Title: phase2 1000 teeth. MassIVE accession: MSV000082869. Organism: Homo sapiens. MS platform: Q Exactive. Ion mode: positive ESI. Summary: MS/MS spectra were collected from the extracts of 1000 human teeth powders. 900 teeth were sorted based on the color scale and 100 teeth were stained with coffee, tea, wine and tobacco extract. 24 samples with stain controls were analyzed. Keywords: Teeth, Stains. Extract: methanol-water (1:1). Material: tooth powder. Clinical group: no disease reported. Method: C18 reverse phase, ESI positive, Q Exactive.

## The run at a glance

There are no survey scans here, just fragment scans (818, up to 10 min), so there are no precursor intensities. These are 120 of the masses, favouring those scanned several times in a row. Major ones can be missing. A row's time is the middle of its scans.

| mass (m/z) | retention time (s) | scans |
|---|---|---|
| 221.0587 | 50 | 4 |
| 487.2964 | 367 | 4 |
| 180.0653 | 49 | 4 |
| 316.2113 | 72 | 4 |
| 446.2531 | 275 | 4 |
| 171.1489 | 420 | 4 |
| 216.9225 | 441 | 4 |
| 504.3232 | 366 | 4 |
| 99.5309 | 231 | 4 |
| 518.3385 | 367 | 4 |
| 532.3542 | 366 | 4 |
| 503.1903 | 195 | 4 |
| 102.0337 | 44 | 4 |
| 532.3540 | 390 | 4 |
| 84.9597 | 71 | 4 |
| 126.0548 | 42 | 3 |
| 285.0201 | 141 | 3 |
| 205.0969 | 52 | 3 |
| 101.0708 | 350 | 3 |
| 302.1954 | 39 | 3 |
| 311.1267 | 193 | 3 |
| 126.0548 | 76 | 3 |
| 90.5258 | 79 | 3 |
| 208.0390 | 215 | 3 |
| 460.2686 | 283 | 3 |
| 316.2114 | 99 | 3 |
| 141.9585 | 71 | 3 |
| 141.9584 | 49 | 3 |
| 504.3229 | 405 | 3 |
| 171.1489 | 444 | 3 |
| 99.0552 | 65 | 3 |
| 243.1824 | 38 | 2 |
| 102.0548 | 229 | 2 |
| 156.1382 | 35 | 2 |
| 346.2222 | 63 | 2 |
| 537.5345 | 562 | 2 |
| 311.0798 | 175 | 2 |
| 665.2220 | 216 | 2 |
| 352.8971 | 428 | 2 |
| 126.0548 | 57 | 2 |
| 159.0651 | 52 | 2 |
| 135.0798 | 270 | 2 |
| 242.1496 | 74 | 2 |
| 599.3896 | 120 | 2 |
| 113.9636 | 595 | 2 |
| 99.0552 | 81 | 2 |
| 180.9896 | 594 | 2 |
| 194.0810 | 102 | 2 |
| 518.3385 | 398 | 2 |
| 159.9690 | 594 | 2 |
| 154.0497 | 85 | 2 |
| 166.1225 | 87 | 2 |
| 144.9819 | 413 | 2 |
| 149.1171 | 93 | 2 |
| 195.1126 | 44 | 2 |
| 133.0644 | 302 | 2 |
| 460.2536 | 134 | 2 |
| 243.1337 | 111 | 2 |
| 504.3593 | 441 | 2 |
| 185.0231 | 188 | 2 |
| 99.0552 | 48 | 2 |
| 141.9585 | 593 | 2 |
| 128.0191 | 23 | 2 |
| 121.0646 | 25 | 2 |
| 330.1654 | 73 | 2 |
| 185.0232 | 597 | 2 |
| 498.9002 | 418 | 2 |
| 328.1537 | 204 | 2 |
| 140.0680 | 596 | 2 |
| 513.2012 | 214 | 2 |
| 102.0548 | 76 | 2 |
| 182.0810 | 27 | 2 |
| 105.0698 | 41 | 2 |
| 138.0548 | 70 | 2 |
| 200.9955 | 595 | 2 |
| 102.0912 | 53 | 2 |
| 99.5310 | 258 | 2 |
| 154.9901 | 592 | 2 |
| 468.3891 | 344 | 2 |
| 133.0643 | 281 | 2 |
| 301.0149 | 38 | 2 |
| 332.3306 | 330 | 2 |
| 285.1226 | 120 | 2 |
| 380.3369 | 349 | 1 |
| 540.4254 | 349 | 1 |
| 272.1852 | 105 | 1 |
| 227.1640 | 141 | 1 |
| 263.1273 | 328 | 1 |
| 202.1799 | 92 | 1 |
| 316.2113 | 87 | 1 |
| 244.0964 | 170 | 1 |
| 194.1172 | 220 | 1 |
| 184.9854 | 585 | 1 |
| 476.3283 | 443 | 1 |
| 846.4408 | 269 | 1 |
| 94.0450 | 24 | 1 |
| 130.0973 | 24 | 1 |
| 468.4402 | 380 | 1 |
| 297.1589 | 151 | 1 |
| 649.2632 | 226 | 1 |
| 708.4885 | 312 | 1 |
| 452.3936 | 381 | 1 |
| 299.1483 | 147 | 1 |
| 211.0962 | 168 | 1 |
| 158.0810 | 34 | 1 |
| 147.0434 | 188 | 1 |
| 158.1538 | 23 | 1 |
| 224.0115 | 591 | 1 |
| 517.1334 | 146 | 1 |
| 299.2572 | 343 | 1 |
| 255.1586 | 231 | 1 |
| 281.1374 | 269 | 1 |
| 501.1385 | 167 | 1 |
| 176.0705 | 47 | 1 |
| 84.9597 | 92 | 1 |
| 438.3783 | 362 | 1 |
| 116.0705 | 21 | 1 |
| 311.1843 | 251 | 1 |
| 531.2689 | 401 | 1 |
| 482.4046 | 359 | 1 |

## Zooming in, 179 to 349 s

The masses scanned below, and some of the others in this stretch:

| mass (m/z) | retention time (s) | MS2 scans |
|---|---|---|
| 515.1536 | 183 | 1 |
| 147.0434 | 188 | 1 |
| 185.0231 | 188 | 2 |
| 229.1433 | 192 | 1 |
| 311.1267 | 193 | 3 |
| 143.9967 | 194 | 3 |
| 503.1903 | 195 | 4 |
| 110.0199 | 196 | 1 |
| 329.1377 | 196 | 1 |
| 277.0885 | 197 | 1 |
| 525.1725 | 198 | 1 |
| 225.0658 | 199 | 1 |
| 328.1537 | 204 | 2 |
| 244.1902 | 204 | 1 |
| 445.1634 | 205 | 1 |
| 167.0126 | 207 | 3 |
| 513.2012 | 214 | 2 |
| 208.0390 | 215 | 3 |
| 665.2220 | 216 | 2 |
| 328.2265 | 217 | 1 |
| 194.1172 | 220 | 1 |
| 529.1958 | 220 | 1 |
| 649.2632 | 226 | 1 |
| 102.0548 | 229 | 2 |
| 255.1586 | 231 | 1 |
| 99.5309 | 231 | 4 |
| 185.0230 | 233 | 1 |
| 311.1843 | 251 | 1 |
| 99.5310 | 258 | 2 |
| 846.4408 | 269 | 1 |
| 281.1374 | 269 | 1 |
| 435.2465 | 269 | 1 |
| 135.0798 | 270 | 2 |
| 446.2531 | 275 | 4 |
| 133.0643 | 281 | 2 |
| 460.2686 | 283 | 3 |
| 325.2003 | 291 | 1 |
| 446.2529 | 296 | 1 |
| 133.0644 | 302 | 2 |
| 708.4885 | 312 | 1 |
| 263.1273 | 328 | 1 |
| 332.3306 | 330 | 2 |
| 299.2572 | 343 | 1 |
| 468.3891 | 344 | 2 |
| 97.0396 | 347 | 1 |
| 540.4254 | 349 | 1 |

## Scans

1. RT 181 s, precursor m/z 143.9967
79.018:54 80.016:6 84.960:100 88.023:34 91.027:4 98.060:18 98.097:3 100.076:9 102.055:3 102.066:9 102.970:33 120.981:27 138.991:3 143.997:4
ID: Probably not a sample metabolite as such: calcium adduct ion, CaC3H6NO3+.

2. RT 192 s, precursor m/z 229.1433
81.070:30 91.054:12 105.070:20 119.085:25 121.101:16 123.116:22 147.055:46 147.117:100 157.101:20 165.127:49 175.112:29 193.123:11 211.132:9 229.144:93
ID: Likely the lipid FA 12:2;O2 (C12H20O4, [M+H]+).
Peak assignments:
- 229.144: precursor
- 211.132: C12H19O3+ (loss of H2O)
- 193.123: C12H17O2+ (loss of 2 H2O)
- 175.112: C12H15O+ (loss of 3 H2O)
- 165.127: C11H17O+ (loss of CH2O2 + H2O)
- 157.101: C12H13+
- 147.117: C11H15+
- 123.116: C9H15+
- 121.101: C9H13+
- 119.085: C9H11+
- 105.070: C8H9+
- 91.054: C7H7+
- 81.070: C6H9+

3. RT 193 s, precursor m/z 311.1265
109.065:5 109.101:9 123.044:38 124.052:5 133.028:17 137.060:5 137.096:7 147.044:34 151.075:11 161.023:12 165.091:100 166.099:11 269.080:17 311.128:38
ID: Tentative composition C19H19O4+. Another ion of the same compound would help confirm this.
Peak assignments:
- 311.128: precursor
- 269.080: C16H13O4+ (loss of C3H6)
- 166.099: C10H14O2+•
- 165.091: C10H13O2+
- 161.023: C9H5O3+
- 151.075: C9H11O2+
- 147.044: C9H7O2+
- 137.096: C9H13O+
- 137.060: C8H9O2+
- 133.028: C8H5O2+
- 123.044: C7H7O2+
- 109.101: C8H13+
- 109.065: C7H9O+

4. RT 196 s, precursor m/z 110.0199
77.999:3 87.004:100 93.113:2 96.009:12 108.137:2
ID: Reads as inorganic or metal-containing ion.

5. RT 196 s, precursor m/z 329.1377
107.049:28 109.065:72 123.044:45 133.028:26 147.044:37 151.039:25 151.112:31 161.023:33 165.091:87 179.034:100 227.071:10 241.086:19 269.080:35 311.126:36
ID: Ion formula C19H21O5+; adduct and structure open.
Peak assignments:
- 311.126: C19H19O4+ (loss of H2O)
- 269.080: C16H13O4+ (loss of C3H8O)
- 241.086: C15H13O3+ (loss of C4H8O2)
- 227.071: C14H11O3+
- 179.034: C9H7O4+
- 165.091: C10H13O2+
- 161.023: C9H5O3+
- 151.112: C10H15O+
- 151.039: C8H7O3+
- 147.044: C9H7O2+
- 133.028: C8H5O2+
- 123.044: C7H7O2+
- 109.065: C7H9O+
- 107.049: C7H7O+

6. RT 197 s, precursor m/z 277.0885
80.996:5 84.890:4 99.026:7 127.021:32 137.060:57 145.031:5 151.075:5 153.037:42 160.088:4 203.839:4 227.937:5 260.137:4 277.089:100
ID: Formula candidates: C15H17O3S+ 0.83. Under C15H17O3S+: assigned ions: 153.037 C8H9OS+, 151.075 C9H11O2+, 145.031 C6H9O2S+, 137.060 C8H9O2+, 127.021 C6H7OS+, 99.026 C5H7S+, 80.996 C4HO2+.

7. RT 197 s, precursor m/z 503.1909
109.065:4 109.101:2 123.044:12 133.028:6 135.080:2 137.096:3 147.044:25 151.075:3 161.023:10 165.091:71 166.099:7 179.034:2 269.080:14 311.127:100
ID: Tentative composition C26H31O10+.
Peak assignments:
- 311.127: C19H19O4+
- 269.080: C16H13O4+
- 165.091: C10H13O2+
- 161.023: C9H5O3+
- 147.044: C9H7O2+
- 133.028: C8H5O2+
- 123.044: C7H7O2+

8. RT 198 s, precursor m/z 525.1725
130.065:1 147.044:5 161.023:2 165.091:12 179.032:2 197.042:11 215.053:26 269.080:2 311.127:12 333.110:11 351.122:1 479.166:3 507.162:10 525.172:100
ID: Likely formula C26H30O10 ([M+Na]+, ion C26H30NaO10+).
Peak assignments:
- 525.172: precursor
- 507.162: C26H28NaO9+ (loss of H2O)
- 479.166: C25H28NaO8+ (loss of CH2O2)
- 351.122: C21H19O5+
- 333.110: C19H18NaO4+
- 311.127: C19H19O4+
- 269.080: C16H13O4+
- 215.053: C7H12NaO6+
- 197.042: C7H10NaO5+
- 179.032: C7H8NaO4+
- 165.091: C10H13O2+
- 161.023: C9H5O3+
- 147.044: C9H7O2+

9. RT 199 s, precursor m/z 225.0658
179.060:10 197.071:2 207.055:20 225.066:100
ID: [M+H]+ of C13H8N2O2, probably phenazine-1-carboxylic acid, O=C(O)c1cccc2nc3ccccc3nc12.
Chance of each structure for C13H8N2O2 [M+H]+:
- phenazine-1-carboxylic acid, O=C(O)c1cccc2nc3ccccc3nc12 (0.90)
- other (0.10)
Peak assignments:
- 225.066: precursor
- 207.055: C13H7N2O+ (loss of H2O)
- 197.071: C12H9N2O+ (loss of CO)
- 179.060: C12H7N2+ (loss of CH2O2)

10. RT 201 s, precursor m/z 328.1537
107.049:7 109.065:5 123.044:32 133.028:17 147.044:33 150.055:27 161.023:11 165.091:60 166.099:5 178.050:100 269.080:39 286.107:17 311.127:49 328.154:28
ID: Ion formula C19H22NO4+; adduct and structure open.
Peak assignments:
- 328.154: precursor
- 311.127: C19H19O4+ (loss of NH3)
- 286.107: C16H16NO4+ (loss of C3H6)
- 269.080: C16H13O4+ (loss of C3H9N)
- 178.050: C9H8NO3+
- 165.091: C10H13O2+
- 161.023: C9H5O3+
- 150.055: C8H8NO2+
- 147.044: C9H7O2+
- 133.028: C8H5O2+
- 123.044: C7H7O2+
- 109.065: C7H9O+
- 107.049: C7H7O+

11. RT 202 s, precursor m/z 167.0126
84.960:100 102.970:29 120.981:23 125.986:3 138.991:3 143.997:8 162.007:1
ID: Reads as inorganic or metal-containing ion.

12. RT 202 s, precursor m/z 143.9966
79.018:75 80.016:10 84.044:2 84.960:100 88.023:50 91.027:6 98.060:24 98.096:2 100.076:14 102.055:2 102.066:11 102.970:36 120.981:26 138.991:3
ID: Probably not a sample metabolite as such: calcium adduct ion, CaC3H6NO3+.

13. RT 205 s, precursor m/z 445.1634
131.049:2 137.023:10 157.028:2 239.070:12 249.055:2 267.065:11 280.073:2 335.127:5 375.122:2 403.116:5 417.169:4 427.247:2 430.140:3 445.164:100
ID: Formula candidates: C27H25O6+ 0.74. Under C27H25O6+: assigned ions: 417.169 C26H25O5+, 403.116 C24H19O6+, 375.122 C23H19O5+, 335.127 C21H19O4+, 267.065 C16H11O4+, 249.055 C16H9O3+, 239.070 C15H11O3+, 137.023 C7H5O3+, 131.049 C9H7O+. Mass differences fit CO to 417.169, C3H6 to 403.116.

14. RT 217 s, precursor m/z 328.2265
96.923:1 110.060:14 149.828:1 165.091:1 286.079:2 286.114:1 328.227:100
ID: Ion formula C21H30NO2+; adduct and structure open.
Chance of each structure for C21H29NO2 [M+H]+:
- Norelgestromin, C#CC1(O)CCC2C3CCC4=CC(=NO)CCC4C3CCC21CC (0.10)
- other (0.90)
Peak assignments:
- 328.227: precursor
- 165.091: C10H13O2+
- 110.060: C6H8NO+

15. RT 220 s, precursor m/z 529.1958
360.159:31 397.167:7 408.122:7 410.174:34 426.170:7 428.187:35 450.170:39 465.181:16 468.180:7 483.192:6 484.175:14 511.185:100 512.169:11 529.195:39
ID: Likely formula C30H28N2O7 ([M+H]+, ion C30H29N2O7+).
Peak assignments:
- 529.195: precursor
- 512.169: C30H26NO7+ (loss of NH3)
- 511.185: C30H27N2O6+ (loss of H2O)
- 484.175: C29H26NO6+ (loss of CH3NO)
- 483.192: C29H27N2O5+ (loss of CH2O2)
- 468.180: C29H26NO5+ (loss of CH3NO2)
- 465.181: C29H25N2O4+ (loss of CH2O2 + H2O)
- 450.170: C29H24NO4+ (loss of CH5NO3)
- 428.187: C27H26NO4+
- 426.170: C27H24NO4+
- 410.174: C27H24NO3+
- 408.122: C26H18NO4+
- 360.159: C23H22NO3+

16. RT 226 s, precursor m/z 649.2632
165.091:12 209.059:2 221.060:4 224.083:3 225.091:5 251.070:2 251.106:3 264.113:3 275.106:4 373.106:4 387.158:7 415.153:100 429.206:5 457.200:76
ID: Tentative composition C36H41O11+.
Peak assignments:
- 457.200: C29H29O5+
- 429.206: C28H29O4+
- 415.153: C26H23O5+
- 387.158: C25H23O4+
- 225.091: C15H13O2+
- 165.091: C10H13O2+

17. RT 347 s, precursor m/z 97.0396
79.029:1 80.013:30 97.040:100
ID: Likely formula C4H4N2O ([M+H]+, ion C4H5N2O+).
Chance of each structure for C4H4N2O [M+H]+:
- Pyrimidone, Oc1ncccn1 (0.11)
- 3(2H)-Pyridazinone, O=c1cccn[nH]1 (0.08)
- other (0.81)
Peak assignments:
- 97.040: precursor
- 80.013: C4H2NO+ (loss of NH3)

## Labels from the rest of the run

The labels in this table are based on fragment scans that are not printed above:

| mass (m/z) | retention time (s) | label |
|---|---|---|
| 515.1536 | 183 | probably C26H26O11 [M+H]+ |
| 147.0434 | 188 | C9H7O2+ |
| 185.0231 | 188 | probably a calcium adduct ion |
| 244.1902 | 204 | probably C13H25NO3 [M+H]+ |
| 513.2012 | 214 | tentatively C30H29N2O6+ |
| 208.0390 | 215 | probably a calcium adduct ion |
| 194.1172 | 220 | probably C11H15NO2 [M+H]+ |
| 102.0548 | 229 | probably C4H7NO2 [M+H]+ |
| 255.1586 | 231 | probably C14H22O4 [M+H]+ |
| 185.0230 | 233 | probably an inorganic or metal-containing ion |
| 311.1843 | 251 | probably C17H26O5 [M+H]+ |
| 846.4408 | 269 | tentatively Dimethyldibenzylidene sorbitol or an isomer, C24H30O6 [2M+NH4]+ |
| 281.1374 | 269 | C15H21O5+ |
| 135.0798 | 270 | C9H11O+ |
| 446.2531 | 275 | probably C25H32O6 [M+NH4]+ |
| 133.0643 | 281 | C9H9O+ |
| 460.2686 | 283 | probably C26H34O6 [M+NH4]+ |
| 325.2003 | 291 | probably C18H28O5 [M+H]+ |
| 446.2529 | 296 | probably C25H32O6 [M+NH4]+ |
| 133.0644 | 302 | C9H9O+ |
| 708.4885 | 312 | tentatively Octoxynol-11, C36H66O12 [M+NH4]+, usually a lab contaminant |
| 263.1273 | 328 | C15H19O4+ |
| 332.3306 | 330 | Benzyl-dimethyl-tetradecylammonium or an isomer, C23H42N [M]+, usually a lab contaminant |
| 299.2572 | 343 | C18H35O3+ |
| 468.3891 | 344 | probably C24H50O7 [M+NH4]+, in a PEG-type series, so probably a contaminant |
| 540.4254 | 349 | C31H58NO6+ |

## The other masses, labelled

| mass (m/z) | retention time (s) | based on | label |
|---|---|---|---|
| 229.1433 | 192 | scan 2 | likely FA 12:2;O2, C12H20O4 [M+H]+ |
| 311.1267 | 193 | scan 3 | tentatively C19H19O4+ |
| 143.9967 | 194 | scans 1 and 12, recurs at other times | probably a calcium adduct ion (perhaps background, or a peak's tail) |
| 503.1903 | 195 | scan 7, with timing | probably [M+H]+ of the molecule that gives 525.1725 (C26H30O10) |
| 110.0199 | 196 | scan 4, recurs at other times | probably an inorganic or metal-containing ion (perhaps background, or a peak's tail) |
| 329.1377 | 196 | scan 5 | C19H21O5+ |
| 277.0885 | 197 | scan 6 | not assigned |
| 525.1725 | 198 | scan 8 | probably C26H30O10 [M+Na]+ |
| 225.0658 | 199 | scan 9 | likely phenazine-1-carboxylic acid, C13H8N2O2 [M+H]+ |
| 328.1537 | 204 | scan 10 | C19H22NO4+ |
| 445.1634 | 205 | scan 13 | not assigned |
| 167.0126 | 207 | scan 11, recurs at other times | probably an inorganic or metal-containing ion (perhaps background, or a peak's tail) |
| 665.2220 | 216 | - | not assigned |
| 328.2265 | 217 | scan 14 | C21H30NO2+ |
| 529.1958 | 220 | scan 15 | probably C30H28N2O7 [M+H]+ |
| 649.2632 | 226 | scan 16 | tentatively C36H41O11+ |
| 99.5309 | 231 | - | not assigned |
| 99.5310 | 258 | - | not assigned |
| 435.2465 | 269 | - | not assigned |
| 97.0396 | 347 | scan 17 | probably C4H4N2O [M+H]+ |

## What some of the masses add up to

- At 198 s, 2 masses probably come from one molecule, C26H30O10: 525.1725 [M+Na]+ and 503.1903 [M+H]+.